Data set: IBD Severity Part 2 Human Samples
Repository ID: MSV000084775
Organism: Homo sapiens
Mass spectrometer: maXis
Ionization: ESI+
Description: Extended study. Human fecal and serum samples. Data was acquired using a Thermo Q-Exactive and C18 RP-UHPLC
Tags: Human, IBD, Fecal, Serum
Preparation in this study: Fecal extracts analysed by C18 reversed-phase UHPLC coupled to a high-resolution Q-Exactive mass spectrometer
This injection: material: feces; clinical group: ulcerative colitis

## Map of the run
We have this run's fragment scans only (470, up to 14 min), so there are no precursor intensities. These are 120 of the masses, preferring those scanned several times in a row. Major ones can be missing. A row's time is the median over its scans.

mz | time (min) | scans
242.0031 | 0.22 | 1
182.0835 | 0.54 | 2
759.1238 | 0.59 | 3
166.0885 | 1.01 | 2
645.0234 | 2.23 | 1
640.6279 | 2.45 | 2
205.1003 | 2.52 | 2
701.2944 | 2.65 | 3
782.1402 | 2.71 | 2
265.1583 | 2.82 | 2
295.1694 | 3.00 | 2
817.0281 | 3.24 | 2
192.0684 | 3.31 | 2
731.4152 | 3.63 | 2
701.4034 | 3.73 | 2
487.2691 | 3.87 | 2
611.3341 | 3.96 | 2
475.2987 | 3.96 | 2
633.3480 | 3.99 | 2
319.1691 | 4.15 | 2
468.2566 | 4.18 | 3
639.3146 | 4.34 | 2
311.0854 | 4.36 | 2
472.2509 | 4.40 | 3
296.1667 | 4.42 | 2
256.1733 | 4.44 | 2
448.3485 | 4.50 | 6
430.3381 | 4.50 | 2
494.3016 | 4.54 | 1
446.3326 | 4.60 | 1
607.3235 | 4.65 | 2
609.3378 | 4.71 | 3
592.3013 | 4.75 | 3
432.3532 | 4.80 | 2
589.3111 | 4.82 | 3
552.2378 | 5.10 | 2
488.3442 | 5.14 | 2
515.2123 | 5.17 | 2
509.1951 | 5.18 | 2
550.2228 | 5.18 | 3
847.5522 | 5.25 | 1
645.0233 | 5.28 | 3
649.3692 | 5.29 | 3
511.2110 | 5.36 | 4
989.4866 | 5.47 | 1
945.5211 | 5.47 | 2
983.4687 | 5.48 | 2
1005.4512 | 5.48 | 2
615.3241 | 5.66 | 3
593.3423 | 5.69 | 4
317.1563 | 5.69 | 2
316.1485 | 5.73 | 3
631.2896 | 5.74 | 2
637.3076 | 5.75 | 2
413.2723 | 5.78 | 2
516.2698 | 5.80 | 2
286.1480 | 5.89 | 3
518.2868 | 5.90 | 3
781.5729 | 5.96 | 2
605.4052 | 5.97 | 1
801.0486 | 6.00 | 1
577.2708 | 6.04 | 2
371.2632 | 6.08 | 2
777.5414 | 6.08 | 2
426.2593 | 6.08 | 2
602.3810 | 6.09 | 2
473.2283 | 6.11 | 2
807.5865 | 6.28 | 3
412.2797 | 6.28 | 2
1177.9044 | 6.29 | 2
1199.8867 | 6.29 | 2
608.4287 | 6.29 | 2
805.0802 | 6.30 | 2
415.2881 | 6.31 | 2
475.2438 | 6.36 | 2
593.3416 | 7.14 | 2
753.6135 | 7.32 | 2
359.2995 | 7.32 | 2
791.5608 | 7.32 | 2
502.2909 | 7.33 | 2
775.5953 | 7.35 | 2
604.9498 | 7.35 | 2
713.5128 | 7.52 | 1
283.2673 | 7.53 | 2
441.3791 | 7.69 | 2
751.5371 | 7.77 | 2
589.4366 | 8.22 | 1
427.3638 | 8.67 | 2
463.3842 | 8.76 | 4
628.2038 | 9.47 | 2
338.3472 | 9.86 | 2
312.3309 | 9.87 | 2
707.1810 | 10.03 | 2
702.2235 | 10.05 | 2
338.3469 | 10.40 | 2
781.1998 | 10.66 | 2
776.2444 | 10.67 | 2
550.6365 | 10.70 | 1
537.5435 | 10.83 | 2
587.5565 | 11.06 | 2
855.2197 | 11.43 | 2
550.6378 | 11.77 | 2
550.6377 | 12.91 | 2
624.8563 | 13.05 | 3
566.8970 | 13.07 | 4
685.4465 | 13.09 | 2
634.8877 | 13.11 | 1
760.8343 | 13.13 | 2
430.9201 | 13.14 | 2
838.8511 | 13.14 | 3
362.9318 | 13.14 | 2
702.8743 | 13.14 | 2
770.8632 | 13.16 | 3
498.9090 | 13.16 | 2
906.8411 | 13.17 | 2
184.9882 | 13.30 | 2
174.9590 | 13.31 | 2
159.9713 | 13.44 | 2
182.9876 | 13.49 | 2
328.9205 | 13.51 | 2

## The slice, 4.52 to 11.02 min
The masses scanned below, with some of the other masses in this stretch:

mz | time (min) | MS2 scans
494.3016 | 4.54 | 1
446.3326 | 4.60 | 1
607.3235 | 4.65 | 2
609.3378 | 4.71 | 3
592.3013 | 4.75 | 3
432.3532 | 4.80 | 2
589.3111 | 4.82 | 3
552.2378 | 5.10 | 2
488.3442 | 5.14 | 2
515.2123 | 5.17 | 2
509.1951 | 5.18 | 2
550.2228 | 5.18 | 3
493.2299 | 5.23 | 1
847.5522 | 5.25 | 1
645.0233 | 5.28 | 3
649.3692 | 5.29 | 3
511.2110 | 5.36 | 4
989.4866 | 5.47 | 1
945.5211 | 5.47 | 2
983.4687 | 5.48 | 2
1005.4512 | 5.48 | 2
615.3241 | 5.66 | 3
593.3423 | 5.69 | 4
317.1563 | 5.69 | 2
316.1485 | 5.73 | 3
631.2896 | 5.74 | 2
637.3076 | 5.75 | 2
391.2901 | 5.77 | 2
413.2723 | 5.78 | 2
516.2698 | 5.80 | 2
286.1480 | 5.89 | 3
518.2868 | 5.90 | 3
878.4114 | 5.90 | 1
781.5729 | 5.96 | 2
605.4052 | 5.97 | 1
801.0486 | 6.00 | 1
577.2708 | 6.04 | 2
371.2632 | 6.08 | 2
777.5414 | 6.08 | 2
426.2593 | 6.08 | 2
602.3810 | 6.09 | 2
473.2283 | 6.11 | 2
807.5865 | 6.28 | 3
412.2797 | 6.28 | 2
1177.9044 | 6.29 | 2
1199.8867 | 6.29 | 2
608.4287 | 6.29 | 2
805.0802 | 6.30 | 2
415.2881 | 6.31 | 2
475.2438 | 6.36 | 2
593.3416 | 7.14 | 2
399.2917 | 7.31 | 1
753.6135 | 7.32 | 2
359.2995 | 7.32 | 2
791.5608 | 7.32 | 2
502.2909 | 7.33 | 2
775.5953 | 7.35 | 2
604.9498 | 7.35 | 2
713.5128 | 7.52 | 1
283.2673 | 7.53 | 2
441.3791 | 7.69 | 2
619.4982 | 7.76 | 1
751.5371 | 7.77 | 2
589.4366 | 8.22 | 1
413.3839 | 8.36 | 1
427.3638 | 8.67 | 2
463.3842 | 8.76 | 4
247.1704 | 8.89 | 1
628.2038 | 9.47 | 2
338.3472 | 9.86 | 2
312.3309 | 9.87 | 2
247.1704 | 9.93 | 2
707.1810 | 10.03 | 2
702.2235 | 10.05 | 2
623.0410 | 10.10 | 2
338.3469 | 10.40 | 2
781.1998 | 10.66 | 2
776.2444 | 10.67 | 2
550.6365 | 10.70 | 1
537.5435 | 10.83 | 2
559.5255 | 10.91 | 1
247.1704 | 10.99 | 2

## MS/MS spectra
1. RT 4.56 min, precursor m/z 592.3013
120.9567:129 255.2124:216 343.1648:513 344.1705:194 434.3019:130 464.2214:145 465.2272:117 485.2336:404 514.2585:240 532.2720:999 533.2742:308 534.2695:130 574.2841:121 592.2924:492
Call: Likely formula C29H47NO8S ([M+Na]+, ion C29H47NNaO8S+).
Fragment ions: m/z 592.2924 C29H47NNaO8S+ precursor; m/z 574.2841 C29H45NNaO7S+ loss of H2O; m/z 255.2124 C16H31S+; m/z 120.9567 C2HO4S+

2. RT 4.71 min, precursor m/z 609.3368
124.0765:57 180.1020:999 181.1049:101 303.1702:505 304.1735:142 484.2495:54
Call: Ion formula probably C33H45N4O7+. A better scan would help confirm this.
Structure candidates for C33H44N4O7 [M+H]+, most likely first: CCC1=C(C)C(Cc2[nH]c(Cc3[nH]c(CC4NC(=O)C(C)=C4CCO)c(C)c3CCC(=O)O)c(CCC(=O)O)c2C)NC1=O, p=19%; CC=C1C(=O)NC(Cc2[nH]c(Cc3[nH]c(=CC4NC(=O)C(C)C4CC)c(=CO)c3CCC(=O)O)c(CCC(=O)O)c2C)C1C, p=3%; CCC1C(=O)NC(Cc2[nH]c(Cc3[nH]c(C=C4NC(=O)C(C)C4CC)c(C)c3CCC(=O)O)c(CCC(=O)O)c2C)C1=CO, p=3%; not listed, p=75%
Fragment ions: m/z 484.2495 C31H34NO4+; m/z 180.1020 C10H14NO2+; m/z 124.0765 C7H10NO+

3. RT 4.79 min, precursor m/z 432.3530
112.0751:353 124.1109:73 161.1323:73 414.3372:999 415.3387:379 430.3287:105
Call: [M+H]+ of C27H45NO3; a weak lead is CC1CNC2C(C)C3C(CC4C5CCC6CC(O)CCC6(C)C5CCC43C)OC2(O)C1 or something close to it. Likely class: Steroids and steroid derivatives.
Structure candidates for C27H45NO3 [M+H]+, most likely first: CC1CNC2C(C)C3C(CC4C5CCC6CC(O)CCC6(C)C5CCC43C)OC2(O)C1, p=35%; CC1CNC2(CC1O)OC1CC3C4CCC5CC(O)CCC5(C)C4CCC3(C)C1C2C, p=6%; Peimine, CC1CCC2N(C1)CC1C3CC4C(CC(O)C5CC(O)CCC54C)C3CCC1C2(C)O, p=3%; not listed, p=56%
Fragment ions: m/z 414.3372 C27H44NO2+ loss of H2O; m/z 161.1323 C12H17+; m/z 124.1109 C8H14N+; m/z 112.0751 C6H10NO+

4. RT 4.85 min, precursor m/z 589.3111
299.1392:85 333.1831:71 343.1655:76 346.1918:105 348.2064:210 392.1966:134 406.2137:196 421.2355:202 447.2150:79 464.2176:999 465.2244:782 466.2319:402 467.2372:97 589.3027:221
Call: Ion formula probably C33H41N4O6+. A better scan would help confirm this.
Fragment ions: m/z 589.3027 C33H41N4O6+ precursor; m/z 465.2244 C28H33O6+; m/z 447.2150 C28H31O5+; m/z 348.2064 C22H26N3O+

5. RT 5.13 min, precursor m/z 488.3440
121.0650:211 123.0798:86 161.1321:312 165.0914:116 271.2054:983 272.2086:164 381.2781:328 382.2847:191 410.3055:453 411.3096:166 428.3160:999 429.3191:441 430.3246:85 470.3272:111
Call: Likely formula C29H45NO5 ([M+H]+, ion C29H46NO5+). Likely class: Steroids and steroid derivatives.
Fragment ions: m/z 470.3272 C29H44NO4+ loss of H2O; m/z 428.3160 C27H42NO3+ loss of C2H4O2; m/z 410.3055 C27H40NO2+ loss of C2H6O3; m/z 381.2781 C26H37O2+; m/z 271.2054 C19H27O+; m/z 165.0914 C10H13O2+; m/z 161.1321 C12H17+; m/z 123.0798 C8H11O+; m/z 121.0650 C8H9O+

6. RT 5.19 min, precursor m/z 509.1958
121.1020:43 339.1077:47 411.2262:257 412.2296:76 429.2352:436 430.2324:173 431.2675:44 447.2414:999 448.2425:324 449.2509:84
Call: Ion formula probably C24H38KO7S+. Another ion of the same compound would help confirm this. Some main peaks are unassigned, so the spectrum may be mixed.

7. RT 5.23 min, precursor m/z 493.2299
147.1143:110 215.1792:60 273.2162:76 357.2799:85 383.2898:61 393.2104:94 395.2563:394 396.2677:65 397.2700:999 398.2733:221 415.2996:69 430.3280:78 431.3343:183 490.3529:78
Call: Likely formula C24H38O7S ([M+Na]+, ion C24H38NaO7S+). Likely class: Steroids and steroid derivatives. Another ion of the same compound would help confirm this.
Fragment ions: m/z 397.2700 C24H38NaO3+ loss of O4S; m/z 395.2563 C24H36NaO3+ loss of H2O4S; m/z 393.2104 C22H33O4S+; m/z 273.2162 C17H30NaO+

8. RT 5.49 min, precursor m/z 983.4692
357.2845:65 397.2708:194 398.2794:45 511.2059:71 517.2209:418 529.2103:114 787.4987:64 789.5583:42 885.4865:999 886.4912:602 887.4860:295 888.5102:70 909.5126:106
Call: Ion formula probably C48H80KO14S2+. Another ion of the same compound would help confirm this.
Fragment ions: m/z 357.2845 C21H41O2S+

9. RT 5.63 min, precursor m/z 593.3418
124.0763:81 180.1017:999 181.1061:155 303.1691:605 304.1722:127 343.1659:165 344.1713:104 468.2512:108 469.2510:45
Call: Ion formula probably C33H45N4O6+. A better scan would help confirm this.
Structure candidates for C33H44N4O6 [M+H]+, most likely first: Urobilinogen, CCC1=C(C)C(Cc2[nH]c(Cc3[nH]c(CC4NC(=O)C(C)=C4CC)c(C)c3CCC(=O)O)c(CCC(=O)O)c2C)NC1=O, p=34%; CCC1=C(C)C(Cc2[nH]c(Cc3[nH]c(CC4NC(=O)C(CC)=C4C)c(C)c3CCC(=O)O)c(CCC(=O)O)c2C)NC1=O, p=3%; not listed, p=63%
Fragment ions: m/z 303.1691 C17H23N2O3+; m/z 180.1017 C10H14NO2+; m/z 124.0763 C7H10NO+

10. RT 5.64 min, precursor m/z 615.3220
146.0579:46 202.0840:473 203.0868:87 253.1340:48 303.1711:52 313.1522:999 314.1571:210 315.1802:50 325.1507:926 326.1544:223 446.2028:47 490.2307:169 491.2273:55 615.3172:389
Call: [M+Na]+ of C33H44N4O6; best candidate, uncertain: Urobilinogen, CCC1=C(C)C(Cc2[nH]c(Cc3[nH]c(CC4NC(=O)C(C)=C4CC)c(C)c3CCC(=O)O)c(CCC(=O)O)c2C)NC1=O. A better scan would help confirm this.
Structure candidates for C33H44N4O6 [M+Na]+, most likely first: Urobilinogen, CCC1=C(C)C(Cc2[nH]c(Cc3[nH]c(CC4NC(=O)C(C)=C4CC)c(C)c3CCC(=O)O)c(CCC(=O)O)c2C)NC1=O, p=54%; CCC1=C(C)C(Cc2[nH]c(Cc3[nH]c(CC4NC(=O)C(CC)=C4C)c(C)c3CCC(=O)O)c(CCC(=O)O)c2C)NC1=O, p=6%; not listed, p=40%
Fragment ions: m/z 615.3172 C33H44N4NaO6+ precursor; m/z 253.1340 C16H17N2O+

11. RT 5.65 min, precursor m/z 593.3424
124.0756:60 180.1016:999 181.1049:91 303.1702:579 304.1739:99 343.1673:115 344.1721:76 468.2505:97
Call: Comes out with scan 10, and together they fit one molecule, C33H44N4O6, as [M+Na]+ there and [M+H]+ here. The ion is then C33H45N4O6+.
Structure candidates for C33H44N4O6 [M+H]+, most likely first: Urobilinogen, CCC1=C(C)C(Cc2[nH]c(Cc3[nH]c(CC4NC(=O)C(C)=C4CC)c(C)c3CCC(=O)O)c(CCC(=O)O)c2C)NC1=O, p=39%; CCC1=C(C)C(Cc2[nH]c(Cc3[nH]c(CC4NC(=O)C(CC)=C4C)c(C)c3CCC(=O)O)c(CCC(=O)O)c2C)NC1=O, p=4%; not listed, p=57%
Fragment ions: m/z 344.1721 C22H22N3O+; m/z 180.1016 C10H14NO2+; m/z 124.0756 C7H10NO+

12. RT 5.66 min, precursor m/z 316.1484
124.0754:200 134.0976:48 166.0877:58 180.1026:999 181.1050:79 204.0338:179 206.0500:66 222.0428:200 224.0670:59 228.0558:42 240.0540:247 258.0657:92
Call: Reads as calcium adduct ion (CaC13H26NO5+).

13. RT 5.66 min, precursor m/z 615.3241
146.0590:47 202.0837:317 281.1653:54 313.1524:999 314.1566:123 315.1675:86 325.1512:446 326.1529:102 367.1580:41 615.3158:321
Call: [M+Na]+ of C33H44N4O6; best candidate, uncertain: Urobilinogen, CCC1=C(C)C(Cc2[nH]c(Cc3[nH]c(CC4NC(=O)C(C)=C4CC)c(C)c3CCC(=O)O)c(CCC(=O)O)c2C)NC1=O. A better scan would help confirm this.
Structure candidates for C33H44N4O6 [M+Na]+, most likely first: Urobilinogen, CCC1=C(C)C(Cc2[nH]c(Cc3[nH]c(CC4NC(=O)C(C)=C4CC)c(C)c3CCC(=O)O)c(CCC(=O)O)c2C)NC1=O, p=53%; CCC1=C(C)C(Cc2[nH]c(Cc3[nH]c(CC4NC(=O)C(CC)=C4C)c(C)c3CCC(=O)O)c(CCC(=O)O)c2C)NC1=O, p=6%; not listed, p=41%
Fragment ions: m/z 615.3158 C33H44N4NaO6+ precursor; m/z 281.1653 C18H21N2O+; m/z 146.0590 C9H8NO+

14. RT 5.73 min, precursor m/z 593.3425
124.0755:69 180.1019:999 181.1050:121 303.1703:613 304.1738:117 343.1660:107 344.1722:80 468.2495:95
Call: Elutes with scan 10, and the two masses fit one molecule, C33H44N4O6, as [M+Na]+ there and [M+H]+ here. The ion is then C33H45N4O6+.
Structure candidates for C33H44N4O6 [M+H]+, most likely first: Urobilinogen, CCC1=C(C)C(Cc2[nH]c(Cc3[nH]c(CC4NC(=O)C(C)=C4CC)c(C)c3CCC(=O)O)c(CCC(=O)O)c2C)NC1=O, p=30%; CCC1=C(C)C(Cc2[nH]c(Cc3[nH]c(CC4NC(=O)C(CC)=C4C)c(C)c3CCC(=O)O)c(CCC(=O)O)c2C)NC1=O, p=9%; not listed, p=61%
Fragment ions: m/z 344.1722 C22H22N3O+; m/z 180.1019 C10H14NO2+; m/z 124.0755 C7H10NO+

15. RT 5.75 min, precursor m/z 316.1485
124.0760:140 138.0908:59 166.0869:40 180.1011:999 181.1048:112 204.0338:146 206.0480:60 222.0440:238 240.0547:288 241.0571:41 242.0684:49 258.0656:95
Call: Reads as calcium adduct ion (CaC13H26NO5+).

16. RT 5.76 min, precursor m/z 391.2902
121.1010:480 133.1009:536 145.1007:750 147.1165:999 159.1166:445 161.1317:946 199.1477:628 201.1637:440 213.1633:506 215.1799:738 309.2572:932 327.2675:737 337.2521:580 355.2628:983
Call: Likely formula C24H38O4 ([M+H]+, ion C24H39O4+). Likely class: Steroids and steroid derivatives.
Fragment ions: m/z 355.2628 C24H35O2+ loss of 2 H2O; m/z 337.2521 C24H33O+ loss of 3 H2O; m/z 327.2675 C23H35O+ loss of CH2O2 + H2O; m/z 309.2572 C23H33+; m/z 215.1799 C16H23+; m/z 213.1633 C16H21+; m/z 201.1637 C15H21+; m/z 199.1477 C15H19+; m/z 161.1317 C12H17+; m/z 159.1166 C12H15+; m/z 147.1165 C11H15+; m/z 145.1007 C11H13+; m/z 133.1009 C10H13+; m/z 121.1010 C9H13+

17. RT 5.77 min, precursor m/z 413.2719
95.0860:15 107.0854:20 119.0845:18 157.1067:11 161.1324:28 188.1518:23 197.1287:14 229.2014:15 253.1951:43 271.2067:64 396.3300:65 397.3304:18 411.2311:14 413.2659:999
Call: Appears at about the same time as scan 16, and the two masses fit one molecule, C24H38O4, as [M+H]+ there and [M+Na]+ here. So this ion is probably C24H38NaO4+.
Fragment ions: m/z 413.2659 C24H38NaO4+ precursor; m/z 271.2067 C19H27O+; m/z 253.1951 C19H25+; m/z 161.1324 C12H17+; m/z 119.0845 C9H11+; m/z 107.0854 C8H11+; m/z 95.0860 C7H11+

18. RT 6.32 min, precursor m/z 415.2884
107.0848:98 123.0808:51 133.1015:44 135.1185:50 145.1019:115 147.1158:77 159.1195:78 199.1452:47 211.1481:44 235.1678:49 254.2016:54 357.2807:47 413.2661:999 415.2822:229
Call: Ion formula probably C24H40NaO4+. A better scan would help confirm this.

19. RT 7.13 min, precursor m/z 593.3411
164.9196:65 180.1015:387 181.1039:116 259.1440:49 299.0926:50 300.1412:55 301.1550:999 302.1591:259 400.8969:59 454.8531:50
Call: Likely formula C33H44N4O6 ([M+H]+, ion C33H45N4O6+). A better scan would help confirm this.
Structure candidates for C33H44N4O6 [M+H]+, most likely first: Urobilinogen, CCC1=C(C)C(Cc2[nH]c(Cc3[nH]c(CC4NC(=O)C(C)=C4CC)c(C)c3CCC(=O)O)c(CCC(=O)O)c2C)NC1=O, p=41%; not listed, p=59%
Fragment ions: m/z 300.1412 C14H22NO6+; m/z 180.1015 C10H14NO2+

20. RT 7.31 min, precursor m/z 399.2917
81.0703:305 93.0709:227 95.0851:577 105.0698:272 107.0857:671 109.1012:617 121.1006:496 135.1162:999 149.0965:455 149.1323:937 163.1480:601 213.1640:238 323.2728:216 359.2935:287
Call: Likely Lithocholic acid, CC(CCC(=O)O)C1CCC2C3CCC4CC(O)CCC4(C)C3CCC12C or a close isomer (C24H40O3, [M+Na]+). Likely class: Steroids and steroid derivatives.
Structure candidates for C24H40O3 [M+Na]+, most likely first: Lithocholic acid, CC(CCC(=O)O)C1CCC2C3CCC4CC(O)CCC4(C)C3CCC12C, p=28%; CC(CCC1CCC2C3CCC4CC(O)CCC4(C)C3CCC12C)C(=O)O, p=7%; CC(CCC(=O)O)C1CCC2C3CCC4CC(O)CCC4C3CCCC12C, p=6%; CC(CCC1CCC2C3C(O)CC4CCCCC4(C)C3CCC12C)C(=O)O, p=4%; 7alpha-Hydroxy-5beta-cholan-24-oic Acid, CC(CCC(=O)O)C1CCC2C3C(O)CC4CCCCC4(C)C3CCC12C, p=4%; not listed, p=51%
Fragment ions: m/z 213.1640 C16H21+; m/z 163.1480 C12H19+; m/z 149.1323 C11H17+; m/z 149.0965 C10H13O+; m/z 135.1162 C10H15+; m/z 121.1006 C9H13+; m/z 109.1012 C8H13+; m/z 107.0857 C8H11+; m/z 105.0698 C8H9+; m/z 95.0851 C7H11+; m/z 93.0709 C7H9+; m/z 81.0703 C6H9+

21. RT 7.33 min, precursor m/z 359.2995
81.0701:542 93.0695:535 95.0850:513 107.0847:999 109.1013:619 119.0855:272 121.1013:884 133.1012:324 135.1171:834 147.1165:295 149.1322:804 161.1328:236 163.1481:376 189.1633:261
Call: Appears at about the same time as scan 20, and together they fit one molecule, C24H40O3, as [M+Na]+ there and [M+H-H2O]+ here. So this ion is probably C24H39O2+.
Fragment ions: m/z 189.1633 C14H21+; m/z 163.1481 C12H19+; m/z 161.1328 C12H17+; m/z 149.1322 C11H17+; m/z 147.1165 C11H15+; m/z 135.1171 C10H15+; m/z 133.1012 C10H13+; m/z 121.1013 C9H13+; m/z 119.0855 C9H11+; m/z 109.1013 C8H13+; m/z 107.0847 C8H11+; m/z 95.0850 C7H11+; m/z 93.0695 C7H9+; m/z 81.0701 C6H9+

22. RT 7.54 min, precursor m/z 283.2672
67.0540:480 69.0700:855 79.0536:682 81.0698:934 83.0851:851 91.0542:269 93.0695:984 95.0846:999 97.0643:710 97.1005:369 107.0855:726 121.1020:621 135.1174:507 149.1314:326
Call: Ion formula probably C18H35O2+. A better scan would help confirm this.
Fragment ions: m/z 149.1314 C11H17+; m/z 135.1174 C10H15+; m/z 121.1020 C9H13+; m/z 107.0855 C8H11+; m/z 97.1005 C7H13+; m/z 97.0643 C6H9O+; m/z 95.0846 C7H11+; m/z 93.0695 C7H9+; m/z 91.0542 C7H7+; m/z 83.0851 C6H11+; m/z 81.0698 C6H9+; m/z 79.0536 C6H7+; m/z 69.0700 C5H9+; m/z 67.0540 C5H7+

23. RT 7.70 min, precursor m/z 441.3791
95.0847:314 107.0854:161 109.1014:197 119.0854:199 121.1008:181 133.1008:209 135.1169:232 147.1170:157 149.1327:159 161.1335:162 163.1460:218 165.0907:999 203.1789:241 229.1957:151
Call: [M+H]+ of C30H48O2, probably Soyaspongenol C, CC1(C)C=CC2(C)CCC3(C)C(=CCC4C5(C)CCC(O)C(C)(CO)C5CCC43C)C2C1. Likely class: Prenol lipids. A better scan would help confirm this.
Structure candidates for C30H48O2 [M+H]+, most likely first: Soyaspongenol C, CC1(C)C=CC2(C)CCC3(C)C(=CCC4C5(C)CCC(O)C(C)(CO)C5CCC43C)C2C1, p=72%; allobetulone, CC1(C)CCC23CCC4(C)C(CCC5C6(C)CCC(=O)C(C)(C)C6CCC54C)C2C1OC3, p=5%; betulone, C=C(C)C1CCC2(CO)CCC3(C)C(CCC4C5(C)CCC(=O)C(C)(C)C5CCC43C)C12, p=4%; not listed, p=19%
Fragment ions: m/z 229.1957 C17H25+; m/z 203.1789 C15H23+; m/z 165.0907 C10H13O2+; m/z 163.1460 C12H19+; m/z 161.1335 C12H17+; m/z 149.1327 C11H17+; m/z 147.1170 C11H15+; m/z 135.1169 C10H15+; m/z 133.1008 C10H13+; m/z 121.1008 C9H13+; m/z 119.0854 C9H11+; m/z 109.1014 C8H13+; m/z 107.0854 C8H11+; m/z 95.0847 C7H11+

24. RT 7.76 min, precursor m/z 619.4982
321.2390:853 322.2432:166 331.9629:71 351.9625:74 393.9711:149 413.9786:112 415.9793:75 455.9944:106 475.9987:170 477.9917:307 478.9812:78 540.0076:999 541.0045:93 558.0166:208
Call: Ion formula C36H68NaO6+; adduct and structure open. Some main peaks are unassigned, so the spectrum may be mixed.

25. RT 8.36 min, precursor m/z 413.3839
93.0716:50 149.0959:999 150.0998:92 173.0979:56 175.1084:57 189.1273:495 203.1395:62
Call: [M+H-H2O]+ of C29H50O2; a weak lead is alpha-Tocopherol, Cc1c(C)c2c(c(C)c1O)CCC(C)(CCCC(C)CCCC(C)CCCC(C)C)O2 or something close to it. Likely class: Prenol lipids.
Fragment ions: m/z 189.1273 C13H17O+; m/z 149.0959 C10H13O+

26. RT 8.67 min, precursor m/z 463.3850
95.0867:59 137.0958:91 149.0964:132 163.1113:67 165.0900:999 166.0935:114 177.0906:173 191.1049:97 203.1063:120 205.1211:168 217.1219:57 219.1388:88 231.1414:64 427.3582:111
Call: Likely formula C29H50O4 ([M+H]+, ion C29H51O4+). Likely class: Prenol lipids. A better scan would help confirm this.
Structure candidates for C29H50O4 [M+H]+, most likely first: Cc1c(C)c2c(c(C)c1O)CCC(C)(CCCC(C)CCCC(C)(O)CCCC(C)(C)O)O2, p=20%; Cc1c(C)c2c(c(C)c1O)CCC(C)(CCCC(C)CC(O)CC(C)CCCC(C)(C)O)O2, p=4%; CC1=C(C)C(=O)C(CCC(C)(O)CCCC(C)CCCC(C)CCCC(C)CO)=C(C)C1=O, p=3%; not listed, p=73%
Fragment ions: m/z 427.3582 C29H47O2+ loss of 2 H2O; m/z 219.1388 C14H19O2+; m/z 217.1219 C14H17O2+; m/z 205.1211 C13H17O2+; m/z 203.1063 C13H15O2+; m/z 191.1049 C12H15O2+; m/z 177.0906 C11H13O2+; m/z 165.0900 C10H13O2+; m/z 163.1113 C11H15O+; m/z 149.0964 C10H13O+; m/z 137.0958 C9H13O+; m/z 95.0867 C7H11+

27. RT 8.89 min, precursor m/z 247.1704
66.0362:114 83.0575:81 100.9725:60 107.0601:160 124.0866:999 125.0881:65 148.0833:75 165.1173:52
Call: Ion formula probably C12H19N6+. A better scan would help confirm this.
Fragment ions: m/z 124.0866 C6H10N3+; m/z 107.0601 C6H7N2+

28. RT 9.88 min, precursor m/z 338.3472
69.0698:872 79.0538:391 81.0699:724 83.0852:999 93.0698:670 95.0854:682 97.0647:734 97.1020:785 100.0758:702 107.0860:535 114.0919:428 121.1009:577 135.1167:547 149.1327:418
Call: Likely formula C22H43NO ([M+H]+, ion C22H44NO+). A better scan would help confirm this.
Fragment ions: m/z 149.1327 C11H17+; m/z 135.1167 C10H15+; m/z 121.1009 C9H13+; m/z 114.0919 C6H12NO+; m/z 107.0860 C8H11+; m/z 100.0758 C5H10NO+; m/z 97.1020 C7H13+; m/z 97.0647 C6H9O+; m/z 95.0854 C7H11+; m/z 93.0698 C7H9+; m/z 83.0852 C6H11+; m/z 81.0699 C6H9+; m/z 79.0538 C6H7+; m/z 69.0698 C5H9+

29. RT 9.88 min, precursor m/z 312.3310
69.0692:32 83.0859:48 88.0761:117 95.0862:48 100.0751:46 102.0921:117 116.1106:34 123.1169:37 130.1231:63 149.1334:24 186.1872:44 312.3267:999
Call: Likely formula C20H41NO ([M+H]+, ion C20H42NO+).
Structure candidates for C20H41NO [M+H]+, most likely first: Icosanamide, CCCCCCCCCCCCCCCCCCCC(N)=O, p=13%; not listed, p=87%
Fragment ions: m/z 312.3267 C20H42NO+ precursor; m/z 149.1334 C11H17+; m/z 130.1231 C7H16NO+; m/z 123.1169 C9H15+; m/z 102.0921 C5H12NO+; m/z 100.0751 C5H10NO+; m/z 95.0862 C7H11+; m/z 88.0761 C4H10NO+; m/z 83.0859 C6H11+; m/z 69.0692 C5H9+

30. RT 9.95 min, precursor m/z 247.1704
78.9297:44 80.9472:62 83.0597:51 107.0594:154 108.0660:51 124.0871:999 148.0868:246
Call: Ion formula probably C12H19N6+.
Fragment ions: m/z 148.0868 C8H10N3+ loss of C4H9N3; m/z 124.0871 C6H10N3+; m/z 107.0594 C6H7N2+; m/z 83.0597 C4H7N2+

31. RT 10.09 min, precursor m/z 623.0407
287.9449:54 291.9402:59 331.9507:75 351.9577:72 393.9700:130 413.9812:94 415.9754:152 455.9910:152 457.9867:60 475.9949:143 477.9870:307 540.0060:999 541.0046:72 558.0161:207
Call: Reads as inorganic or metal-containing ion. A better scan would help confirm this.

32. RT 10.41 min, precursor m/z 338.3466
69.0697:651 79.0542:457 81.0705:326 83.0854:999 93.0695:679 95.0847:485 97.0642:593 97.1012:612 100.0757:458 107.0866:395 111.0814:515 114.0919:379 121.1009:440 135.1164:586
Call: Likely formula C22H43NO ([M+H]+, ion C22H44NO+).
Fragment ions: m/z 135.1164 C10H15+; m/z 121.1009 C9H13+; m/z 114.0919 C6H12NO+; m/z 111.0814 C7H11O+; m/z 107.0866 C8H11+; m/z 100.0757 C5H10NO+; m/z 97.1012 C7H13+; m/z 97.0642 C6H9O+; m/z 95.0847 C7H11+; m/z 93.0695 C7H9+; m/z 83.0854 C6H11+; m/z 81.0705 C6H9+; m/z 79.0542 C6H7+; m/z 69.0697 C5H9+

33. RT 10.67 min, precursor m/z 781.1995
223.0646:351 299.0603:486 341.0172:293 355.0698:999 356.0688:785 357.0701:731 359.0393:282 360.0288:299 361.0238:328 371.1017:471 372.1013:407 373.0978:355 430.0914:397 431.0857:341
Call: Reads as siloxane background ion. A better scan would help confirm this.

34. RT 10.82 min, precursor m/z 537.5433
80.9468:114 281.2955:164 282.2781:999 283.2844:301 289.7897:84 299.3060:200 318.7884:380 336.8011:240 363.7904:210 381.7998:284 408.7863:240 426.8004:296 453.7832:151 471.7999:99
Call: Reads as inorganic or metal-containing ion.

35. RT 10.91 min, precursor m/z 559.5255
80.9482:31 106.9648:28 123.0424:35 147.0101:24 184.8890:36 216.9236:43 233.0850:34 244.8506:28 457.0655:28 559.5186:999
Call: Ion formula probably C34H68N2NaO2+. Another ion of the same compound would help confirm this.

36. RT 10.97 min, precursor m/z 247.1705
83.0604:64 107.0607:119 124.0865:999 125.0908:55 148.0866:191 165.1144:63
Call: Ion formula probably C12H19N6+.
Fragment ions: m/z 165.1144 C8H13N4+ loss of C4H6N2; m/z 148.0866 C8H10N3+ loss of C4H9N3; m/z 124.0865 C6H10N3+; m/z 107.0607 C6H7N2+; m/z 83.0604 C4H7N2+

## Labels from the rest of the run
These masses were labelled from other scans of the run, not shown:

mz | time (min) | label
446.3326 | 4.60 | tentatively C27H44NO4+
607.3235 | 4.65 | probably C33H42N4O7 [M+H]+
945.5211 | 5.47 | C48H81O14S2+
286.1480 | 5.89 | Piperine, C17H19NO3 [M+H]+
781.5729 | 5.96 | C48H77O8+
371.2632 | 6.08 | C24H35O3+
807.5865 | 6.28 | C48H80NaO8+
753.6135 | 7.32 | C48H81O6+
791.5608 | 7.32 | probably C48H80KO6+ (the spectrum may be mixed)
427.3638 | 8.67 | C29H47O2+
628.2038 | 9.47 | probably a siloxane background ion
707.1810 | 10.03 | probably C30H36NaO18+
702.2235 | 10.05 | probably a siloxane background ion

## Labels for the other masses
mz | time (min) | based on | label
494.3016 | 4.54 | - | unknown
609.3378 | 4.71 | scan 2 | tentatively C33H45N4O7+
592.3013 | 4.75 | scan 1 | probably C29H47NO8S [M+Na]+
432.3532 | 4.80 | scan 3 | tentatively CC1CNC2C(C)C3C(CC4C5CCC6CC(O)CCC6(C)C5CCC43C)OC2(O)C1 or an isomer, C27H45NO3 [M+H]+
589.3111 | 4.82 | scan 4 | tentatively C33H41N4O6+
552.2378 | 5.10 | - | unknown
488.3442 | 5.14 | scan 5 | probably C29H45NO5 [M+H]+
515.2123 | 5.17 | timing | probably [M+2Na-H]+ of the molecule that gives 493.2299 (C24H38O7S)
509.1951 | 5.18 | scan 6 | tentatively C24H38KO7S+ (the spectrum may be mixed)
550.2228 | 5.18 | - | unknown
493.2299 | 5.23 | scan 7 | probably C24H38O7S [M+Na]+
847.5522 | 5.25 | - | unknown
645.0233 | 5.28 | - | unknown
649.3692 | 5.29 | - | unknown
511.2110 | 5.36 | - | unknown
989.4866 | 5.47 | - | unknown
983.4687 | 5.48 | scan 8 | tentatively C48H80KO14S2+
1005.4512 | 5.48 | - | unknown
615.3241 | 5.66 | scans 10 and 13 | tentatively Urobilinogen, C33H44N4O6 [M+Na]+
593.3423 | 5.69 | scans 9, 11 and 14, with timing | probably [M+H]+ of the molecule that gives 615.3241 (tentatively Urobilinogen)
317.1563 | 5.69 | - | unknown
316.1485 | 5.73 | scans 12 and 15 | probably a calcium adduct ion
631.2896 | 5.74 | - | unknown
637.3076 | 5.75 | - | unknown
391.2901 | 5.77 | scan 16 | probably C24H38O4 [M+H]+
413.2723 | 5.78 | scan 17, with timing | probably [M+Na]+ of the molecule that gives 391.2901 (C24H38O4)
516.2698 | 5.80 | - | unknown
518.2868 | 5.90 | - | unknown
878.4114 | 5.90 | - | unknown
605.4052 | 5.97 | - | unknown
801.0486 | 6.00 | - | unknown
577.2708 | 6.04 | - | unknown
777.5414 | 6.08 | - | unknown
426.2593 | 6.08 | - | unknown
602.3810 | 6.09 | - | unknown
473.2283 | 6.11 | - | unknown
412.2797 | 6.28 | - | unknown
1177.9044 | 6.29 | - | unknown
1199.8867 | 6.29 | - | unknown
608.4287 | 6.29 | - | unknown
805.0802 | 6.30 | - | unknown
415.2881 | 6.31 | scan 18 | tentatively C24H40NaO4+
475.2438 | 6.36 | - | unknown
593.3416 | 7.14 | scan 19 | probably C33H44N4O6 [M+H]+
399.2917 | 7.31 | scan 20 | likely Lithocholic acid or an isomer, C24H40O3 [M+Na]+
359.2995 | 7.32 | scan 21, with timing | probably [M+H-H2O]+ of the molecule that gives 399.2917 (likely Lithocholic acid or an isomer)
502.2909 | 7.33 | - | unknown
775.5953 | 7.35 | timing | probably [2M+Na]+ of the molecule that gives 399.2917 (likely Lithocholic acid or an isomer)
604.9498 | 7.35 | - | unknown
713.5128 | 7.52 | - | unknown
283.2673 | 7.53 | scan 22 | tentatively C18H35O2+
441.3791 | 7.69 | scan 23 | likely Soyaspongenol C, C30H48O2 [M+H]+
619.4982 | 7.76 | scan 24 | probably C36H68NaO6+ (the spectrum may be mixed)
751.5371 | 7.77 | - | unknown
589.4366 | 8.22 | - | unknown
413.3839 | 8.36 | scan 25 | tentatively alpha-Tocopherol or an isomer, C29H50O2 [M+H-H2O]+
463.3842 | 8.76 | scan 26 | probably C29H50O4 [M+H]+
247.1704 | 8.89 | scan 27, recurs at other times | tentatively C12H19N6+ (perhaps background, or a peak's tail)
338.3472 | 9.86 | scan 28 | probably C22H43NO [M+H]+
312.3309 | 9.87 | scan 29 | probably C20H41NO [M+H]+
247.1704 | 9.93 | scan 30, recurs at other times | tentatively C12H19N6+ (perhaps background, or a peak's tail)
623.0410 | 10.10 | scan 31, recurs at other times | probably an inorganic or metal-containing ion (perhaps background, or a peak's tail)
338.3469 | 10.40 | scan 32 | probably C22H43NO [M+H]+
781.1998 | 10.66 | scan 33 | probably a siloxane background ion
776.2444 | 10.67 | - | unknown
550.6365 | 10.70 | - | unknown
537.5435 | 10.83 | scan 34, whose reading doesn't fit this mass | unknown
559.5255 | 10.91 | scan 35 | tentatively C34H68N2NaO2+
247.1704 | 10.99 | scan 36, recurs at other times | tentatively C12H19N6+ (perhaps background, or a peak's tail)

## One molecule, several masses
- At 5.23 min, 2 masses probably come from one molecule, C24H38O7S: 493.2299 [M+Na]+ and 515.2123 [M+2Na-H]+.
- At 5.66 min, 2 masses probably come from one molecule, tentatively Urobilinogen (C33H44N4O6): 615.3241 [M+Na]+ and 593.3423 [M+H]+.
- At 5.77 min, 2 masses probably come from one molecule, C24H38O4: 391.2901 [M+H]+ and 413.2723 [M+Na]+.
- At 7.31 min, 3 masses probably come from one molecule, likely Lithocholic acid or an isomer (C24H40O3): 399.2917 [M+Na]+, 359.2995 [M+H-H2O]+ and 775.5953 [2M+Na]+.